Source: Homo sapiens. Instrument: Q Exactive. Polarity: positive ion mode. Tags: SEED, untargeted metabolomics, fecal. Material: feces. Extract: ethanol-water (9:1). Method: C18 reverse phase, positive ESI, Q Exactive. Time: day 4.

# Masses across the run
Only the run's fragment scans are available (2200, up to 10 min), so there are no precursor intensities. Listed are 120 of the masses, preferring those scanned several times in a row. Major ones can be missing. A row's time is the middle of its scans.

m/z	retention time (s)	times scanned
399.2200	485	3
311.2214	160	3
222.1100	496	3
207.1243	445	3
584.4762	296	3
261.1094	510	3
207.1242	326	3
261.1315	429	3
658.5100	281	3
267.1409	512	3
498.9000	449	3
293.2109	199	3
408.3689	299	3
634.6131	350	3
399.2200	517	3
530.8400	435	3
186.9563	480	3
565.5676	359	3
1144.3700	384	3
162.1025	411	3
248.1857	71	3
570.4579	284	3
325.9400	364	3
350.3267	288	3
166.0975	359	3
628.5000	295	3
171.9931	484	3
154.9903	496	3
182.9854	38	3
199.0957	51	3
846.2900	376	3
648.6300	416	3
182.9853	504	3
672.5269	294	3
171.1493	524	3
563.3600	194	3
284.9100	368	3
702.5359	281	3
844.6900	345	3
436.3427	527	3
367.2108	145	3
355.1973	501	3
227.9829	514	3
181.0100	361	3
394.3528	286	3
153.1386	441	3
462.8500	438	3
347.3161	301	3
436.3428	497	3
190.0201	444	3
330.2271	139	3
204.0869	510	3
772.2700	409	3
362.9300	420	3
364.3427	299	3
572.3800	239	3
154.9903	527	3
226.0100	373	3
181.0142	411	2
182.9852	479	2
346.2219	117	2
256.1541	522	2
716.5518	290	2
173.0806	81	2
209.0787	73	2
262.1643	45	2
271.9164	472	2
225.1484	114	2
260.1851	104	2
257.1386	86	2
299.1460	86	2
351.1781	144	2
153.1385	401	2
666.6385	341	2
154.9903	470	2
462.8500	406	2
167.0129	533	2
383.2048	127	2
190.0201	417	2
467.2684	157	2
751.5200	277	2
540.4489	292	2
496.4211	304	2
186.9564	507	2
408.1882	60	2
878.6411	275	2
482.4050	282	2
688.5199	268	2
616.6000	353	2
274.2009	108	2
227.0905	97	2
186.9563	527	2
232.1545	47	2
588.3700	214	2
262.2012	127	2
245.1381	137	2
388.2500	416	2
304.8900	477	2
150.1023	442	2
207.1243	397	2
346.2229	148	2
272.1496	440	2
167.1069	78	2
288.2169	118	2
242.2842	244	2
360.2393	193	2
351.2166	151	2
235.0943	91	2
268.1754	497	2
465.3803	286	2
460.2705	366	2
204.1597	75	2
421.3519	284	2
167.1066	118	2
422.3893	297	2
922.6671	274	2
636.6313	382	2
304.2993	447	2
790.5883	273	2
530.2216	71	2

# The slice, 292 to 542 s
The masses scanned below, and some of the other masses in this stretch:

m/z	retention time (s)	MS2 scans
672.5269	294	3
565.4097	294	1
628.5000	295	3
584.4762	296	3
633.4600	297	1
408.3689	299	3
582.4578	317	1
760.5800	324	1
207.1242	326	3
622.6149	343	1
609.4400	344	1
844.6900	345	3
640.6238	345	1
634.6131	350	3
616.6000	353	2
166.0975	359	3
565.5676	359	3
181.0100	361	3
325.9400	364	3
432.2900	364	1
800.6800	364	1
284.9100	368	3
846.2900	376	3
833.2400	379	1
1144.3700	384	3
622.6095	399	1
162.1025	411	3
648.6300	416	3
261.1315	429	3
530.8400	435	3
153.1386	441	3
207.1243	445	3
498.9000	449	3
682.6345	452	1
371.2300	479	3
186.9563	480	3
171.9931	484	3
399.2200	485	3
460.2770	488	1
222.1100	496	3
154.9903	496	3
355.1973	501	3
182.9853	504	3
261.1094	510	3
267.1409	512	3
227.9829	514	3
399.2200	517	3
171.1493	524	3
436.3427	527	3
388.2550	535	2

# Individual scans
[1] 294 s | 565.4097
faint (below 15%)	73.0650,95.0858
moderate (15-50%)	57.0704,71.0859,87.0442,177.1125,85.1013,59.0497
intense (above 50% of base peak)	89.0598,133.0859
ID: Formula candidates: C33H57O7+, score 0.77. The first would be C33H56O7 as [M+H]+. If C33H57O7+: assigned ions: 95.0858 C7H11+, 87.0442 C4H7O2+, 85.1013 C6H13+, 73.0650 C4H9O+, 71.0859 C5H11+, 59.0497 C3H7O+, 57.0704 C4H9+.

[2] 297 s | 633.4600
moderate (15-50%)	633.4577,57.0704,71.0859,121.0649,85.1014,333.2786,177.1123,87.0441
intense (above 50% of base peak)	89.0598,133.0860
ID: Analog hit: Nonoxynol-9 | CCCCCCCCCc1ccc(OCCOCCOCCOCCOCCOCCOCCOCCOCCO)cc1 | [M+NH4]+ | delta -0.9952 | +CH -N. Ion formula C34H65O10+. The formula is firmer than the structure.
Fragment ions:
  633.4577 precursor
  121.0649 C8H9O+
  87.0441 C4H7O2+
  85.1014 C6H13+
  71.0859 C5H11+
  57.0704 C4H9+

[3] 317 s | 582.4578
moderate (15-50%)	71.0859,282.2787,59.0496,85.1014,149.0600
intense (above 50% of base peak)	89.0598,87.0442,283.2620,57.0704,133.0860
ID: Ion formula C30H64NO9+; adduct and structure open. Estimated probability 0.98.
Fragment ions:
  283.2620 C18H35O2+
  282.2787 C18H36NO+
  149.0600 C9H9O2+
  133.0860 C6H13O3+
  89.0598 C4H9O2+
  87.0442 C4H7O2+
  85.1014 C6H13+
  71.0859 C5H11+
  59.0496 C3H7O+
  57.0704 C4H9+

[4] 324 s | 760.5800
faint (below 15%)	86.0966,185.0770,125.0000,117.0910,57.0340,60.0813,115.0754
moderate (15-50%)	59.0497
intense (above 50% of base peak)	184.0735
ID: Ion formula C42H83NO8P+; adduct and structure open. Estimated probability 0.96. Class: Glycerophospholipids.
Fragment ions:
  184.0735 C5H15NO4P+
  125.0000 C2H6O4P+
  117.0910 C6H13O2+
  86.0966 C5H12N+
  59.0497 C3H7O+

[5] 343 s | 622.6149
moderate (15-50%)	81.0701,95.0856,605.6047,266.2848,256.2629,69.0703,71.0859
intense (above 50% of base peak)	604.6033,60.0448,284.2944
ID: Ion formula C40H80NO3+; adduct and structure open. Estimated probability 1.00.
Fragment ions:
  604.6033 C40H78NO2+
  284.2944 C18H38NO+
  266.2848 C18H36N+
  256.2629 C16H34NO+
  95.0856 C7H11+
  81.0701 C6H9+
  71.0859 C5H11+
  69.0703 C5H9+
  60.0448 C2H6NO+

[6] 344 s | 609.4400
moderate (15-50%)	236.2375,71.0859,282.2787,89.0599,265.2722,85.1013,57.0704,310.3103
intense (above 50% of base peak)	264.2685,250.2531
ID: By mass alone: 89.0599 C4H9O2+, 85.1013 C6H13+, 71.0859 C5H11+, 57.0704 C4H9+.

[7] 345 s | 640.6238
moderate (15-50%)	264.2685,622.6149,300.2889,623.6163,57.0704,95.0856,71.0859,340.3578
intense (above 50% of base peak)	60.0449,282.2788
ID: A weak lead: Cer 40:0;O3, C40H81NO4, [M+H]+. Estimated probability 0.62.
Fragment ions:
  622.6149 C40H80NO3+
  340.3578 C22H46NO+
  300.2889 C18H38NO2+
  282.2788 C18H36NO+
  264.2685 C18H34N+
  95.0856 C7H11+
  71.0859 C5H11+
  60.0449 C2H6NO+
  57.0704 C4H9+

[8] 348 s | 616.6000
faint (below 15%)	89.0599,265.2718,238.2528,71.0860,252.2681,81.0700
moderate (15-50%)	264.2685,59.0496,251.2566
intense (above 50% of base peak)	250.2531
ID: Cer 41:2;O2, C41H79NO3, [M+H-H2O]+; ceramide by its class-specific fragments.
Fragment ions:
  264.2685 C18H34N+
  252.2681 C17H34N+
  250.2531 C17H32N+
  238.2528 C16H32N+
  81.0700 C6H9+
  71.0860 C5H11+
  59.0496 C3H7O+

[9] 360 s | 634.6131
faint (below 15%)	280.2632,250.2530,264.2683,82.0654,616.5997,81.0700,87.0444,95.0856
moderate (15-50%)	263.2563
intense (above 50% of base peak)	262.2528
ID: Likely formula C41H79NO3 ([M+H]+, ion C41H80NO3+). Estimated probability 0.98. Class: Fatty Acyls.
Fragment ions:
  280.2632 C18H34NO+
  264.2683 C18H34N+
  262.2528 C18H32N+
  250.2530 C17H32N+
  82.0654 C5H8N+

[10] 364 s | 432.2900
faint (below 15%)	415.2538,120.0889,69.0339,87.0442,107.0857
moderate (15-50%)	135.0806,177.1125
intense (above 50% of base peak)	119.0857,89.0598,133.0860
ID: By mass alone: 119.0857 C9H11+, 89.0598 C4H9O2+, 87.0442 C4H7O2+, 69.0339 C4H5O+.

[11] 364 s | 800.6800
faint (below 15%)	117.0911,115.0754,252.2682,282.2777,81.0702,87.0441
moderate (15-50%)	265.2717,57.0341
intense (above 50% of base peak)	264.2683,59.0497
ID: By mass alone: 87.0441 C4H7O2+, 81.0702 C6H9+, 59.0497 C3H7O+, 57.0341 C3H5O+.

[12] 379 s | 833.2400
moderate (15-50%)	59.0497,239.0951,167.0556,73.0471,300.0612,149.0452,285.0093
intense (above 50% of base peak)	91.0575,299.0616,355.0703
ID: Likely siloxane background ion. Estimated probability 0.95.

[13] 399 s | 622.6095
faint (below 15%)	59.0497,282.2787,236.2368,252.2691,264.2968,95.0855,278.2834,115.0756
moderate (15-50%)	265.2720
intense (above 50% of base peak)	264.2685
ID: Likely formula C40H79NO3 ([M+H]+, ion C40H80NO3+). Estimated probability 0.97. Class: Sphingolipids.
Fragment ions:
  282.2787 C18H36NO+
  264.2685 C18H34N+
  252.2691 C17H34N+
  236.2368 C16H30N+
  59.0497 C3H7O+

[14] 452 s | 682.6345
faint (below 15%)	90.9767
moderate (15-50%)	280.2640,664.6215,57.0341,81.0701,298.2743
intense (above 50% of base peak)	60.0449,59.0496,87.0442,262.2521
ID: Ion formula C42H84NO5+; adduct and structure open. Estimated probability 0.99.
Fragment ions:
  664.6215 C42H82NO4+
  298.2743 C18H36NO2+
  280.2640 C18H34NO+
  262.2521 C18H32N+
  87.0442 C4H7O2+
  81.0701 C6H9+
  60.0449 C2H6NO+
  59.0496 C3H7O+
  57.0341 C3H5O+

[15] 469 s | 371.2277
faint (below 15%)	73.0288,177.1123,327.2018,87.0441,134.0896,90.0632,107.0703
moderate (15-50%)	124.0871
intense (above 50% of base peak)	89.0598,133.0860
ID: Ion formula C16H35O9+; adduct and structure open. Estimated probability 0.98. Class: Organooxygen compounds.
Fragment ions:
  327.2018 C14H31O8+
  177.1123 C8H17O4+
  133.0860 C6H13O3+
  89.0598 C4H9O2+
  87.0441 C4H7O2+
  73.0288 C3H5O2+

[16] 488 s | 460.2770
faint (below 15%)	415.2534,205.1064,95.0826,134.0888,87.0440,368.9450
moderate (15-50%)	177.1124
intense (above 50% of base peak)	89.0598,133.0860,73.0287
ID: Likely formula C19H38O11 ([M+NH4]+, ion C19H42NO11+). Estimated probability 0.96. Class: Carboxylic acids and derivatives.
Fragment ions:
  415.2534 C18H39O10+
  205.1064 C9H17O5+
  177.1124 C8H17O4+
  133.0860 C6H13O3+
  89.0598 C4H9O2+
  87.0440 C4H7O2+
  73.0287 C3H5O2+
Candidates for C19H38O11 [M+NH4]+, with the chance of each:
  O=COCCOCCOCCOCCOCCOCCOCCOCCOCCO (in silico) 0.21
  other 0.79

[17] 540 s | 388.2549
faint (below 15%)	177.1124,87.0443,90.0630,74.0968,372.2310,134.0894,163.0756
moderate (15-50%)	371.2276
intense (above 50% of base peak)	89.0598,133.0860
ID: [M+NH4]+ of C16H34O9, probably Octaethylene glycol, OCCOCCOCCOCCOCCOCCOCCOCCO. Estimated probability 0.90. Class: Organooxygen compounds.
Fragment ions:
  371.2276 C16H35O9+
  177.1124 C8H17O4+ from *CCOCCOCCOCCO
  133.0860 C6H13O3+ from *CCOCCOCCO
  89.0598 C4H9O2+ from *CCOCCO
  87.0443 C4H7O2+
Candidates for C16H34O9 [M+NH4]+, with the chance of each:
  Octaethylene glycol, OCCOCCOCCOCCOCCOCCOCCOCCO 0.90
  other 0.10

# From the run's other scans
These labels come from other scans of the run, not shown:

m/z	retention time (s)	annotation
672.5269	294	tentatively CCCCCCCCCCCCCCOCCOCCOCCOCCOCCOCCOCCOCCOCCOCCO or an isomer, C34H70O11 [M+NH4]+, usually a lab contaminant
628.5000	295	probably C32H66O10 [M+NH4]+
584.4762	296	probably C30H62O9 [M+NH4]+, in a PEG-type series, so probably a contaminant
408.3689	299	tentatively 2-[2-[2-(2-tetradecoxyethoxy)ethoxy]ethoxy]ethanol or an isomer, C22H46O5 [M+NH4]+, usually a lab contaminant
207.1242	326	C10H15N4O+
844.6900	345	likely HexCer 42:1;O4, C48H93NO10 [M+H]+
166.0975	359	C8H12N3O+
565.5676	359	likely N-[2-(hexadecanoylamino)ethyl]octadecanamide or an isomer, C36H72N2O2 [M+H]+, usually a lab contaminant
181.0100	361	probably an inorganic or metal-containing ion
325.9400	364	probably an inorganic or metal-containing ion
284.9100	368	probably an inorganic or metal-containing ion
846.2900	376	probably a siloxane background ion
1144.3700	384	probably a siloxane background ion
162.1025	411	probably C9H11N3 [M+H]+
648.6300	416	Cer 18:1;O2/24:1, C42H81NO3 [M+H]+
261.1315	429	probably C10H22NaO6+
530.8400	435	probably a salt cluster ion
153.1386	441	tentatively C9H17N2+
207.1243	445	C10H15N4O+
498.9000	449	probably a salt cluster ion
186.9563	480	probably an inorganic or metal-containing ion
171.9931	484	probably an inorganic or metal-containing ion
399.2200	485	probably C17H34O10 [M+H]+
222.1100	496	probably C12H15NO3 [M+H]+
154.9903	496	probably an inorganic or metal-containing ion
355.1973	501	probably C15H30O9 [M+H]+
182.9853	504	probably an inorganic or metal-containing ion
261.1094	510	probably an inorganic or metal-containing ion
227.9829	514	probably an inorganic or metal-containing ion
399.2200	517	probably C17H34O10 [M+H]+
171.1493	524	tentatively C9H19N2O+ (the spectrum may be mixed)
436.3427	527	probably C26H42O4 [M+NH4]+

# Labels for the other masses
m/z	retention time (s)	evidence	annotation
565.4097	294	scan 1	no label
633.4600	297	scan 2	C34H65O10+
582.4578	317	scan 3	C30H64NO9+
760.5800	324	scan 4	C42H83NO8P+
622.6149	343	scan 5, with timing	probably [M+H-H2O]+ of the molecule that gives 640.6238 (tentatively Cer 40:0;O3)
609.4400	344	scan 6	no label
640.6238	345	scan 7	tentatively Cer 40:0;O3, C40H81NO4 [M+H]+
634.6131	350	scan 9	probably C41H79NO3 [M+H]+
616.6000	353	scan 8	Cer 41:2;O2, C41H79NO3 [M+H-H2O]+
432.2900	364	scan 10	no label
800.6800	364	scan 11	no label
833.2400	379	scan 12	probably a siloxane background ion
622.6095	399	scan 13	probably C40H79NO3 [M+H]+
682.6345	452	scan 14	C42H84NO5+
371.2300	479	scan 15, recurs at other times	C16H35O9+ (perhaps background, or a peak's tail)
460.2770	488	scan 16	probably C19H38O11 [M+NH4]+
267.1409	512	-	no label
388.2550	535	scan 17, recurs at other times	likely Octaethylene glycol, C16H34O9 [M+NH4]+, usually a lab contaminant (perhaps background, or a peak's tail)

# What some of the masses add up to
- At 345 s, 2 masses probably come from one molecule, tentatively Cer 40:0;O3 (C40H81NO4): 640.6238 [M+H]+ and 622.6149 [M+H-H2O]+.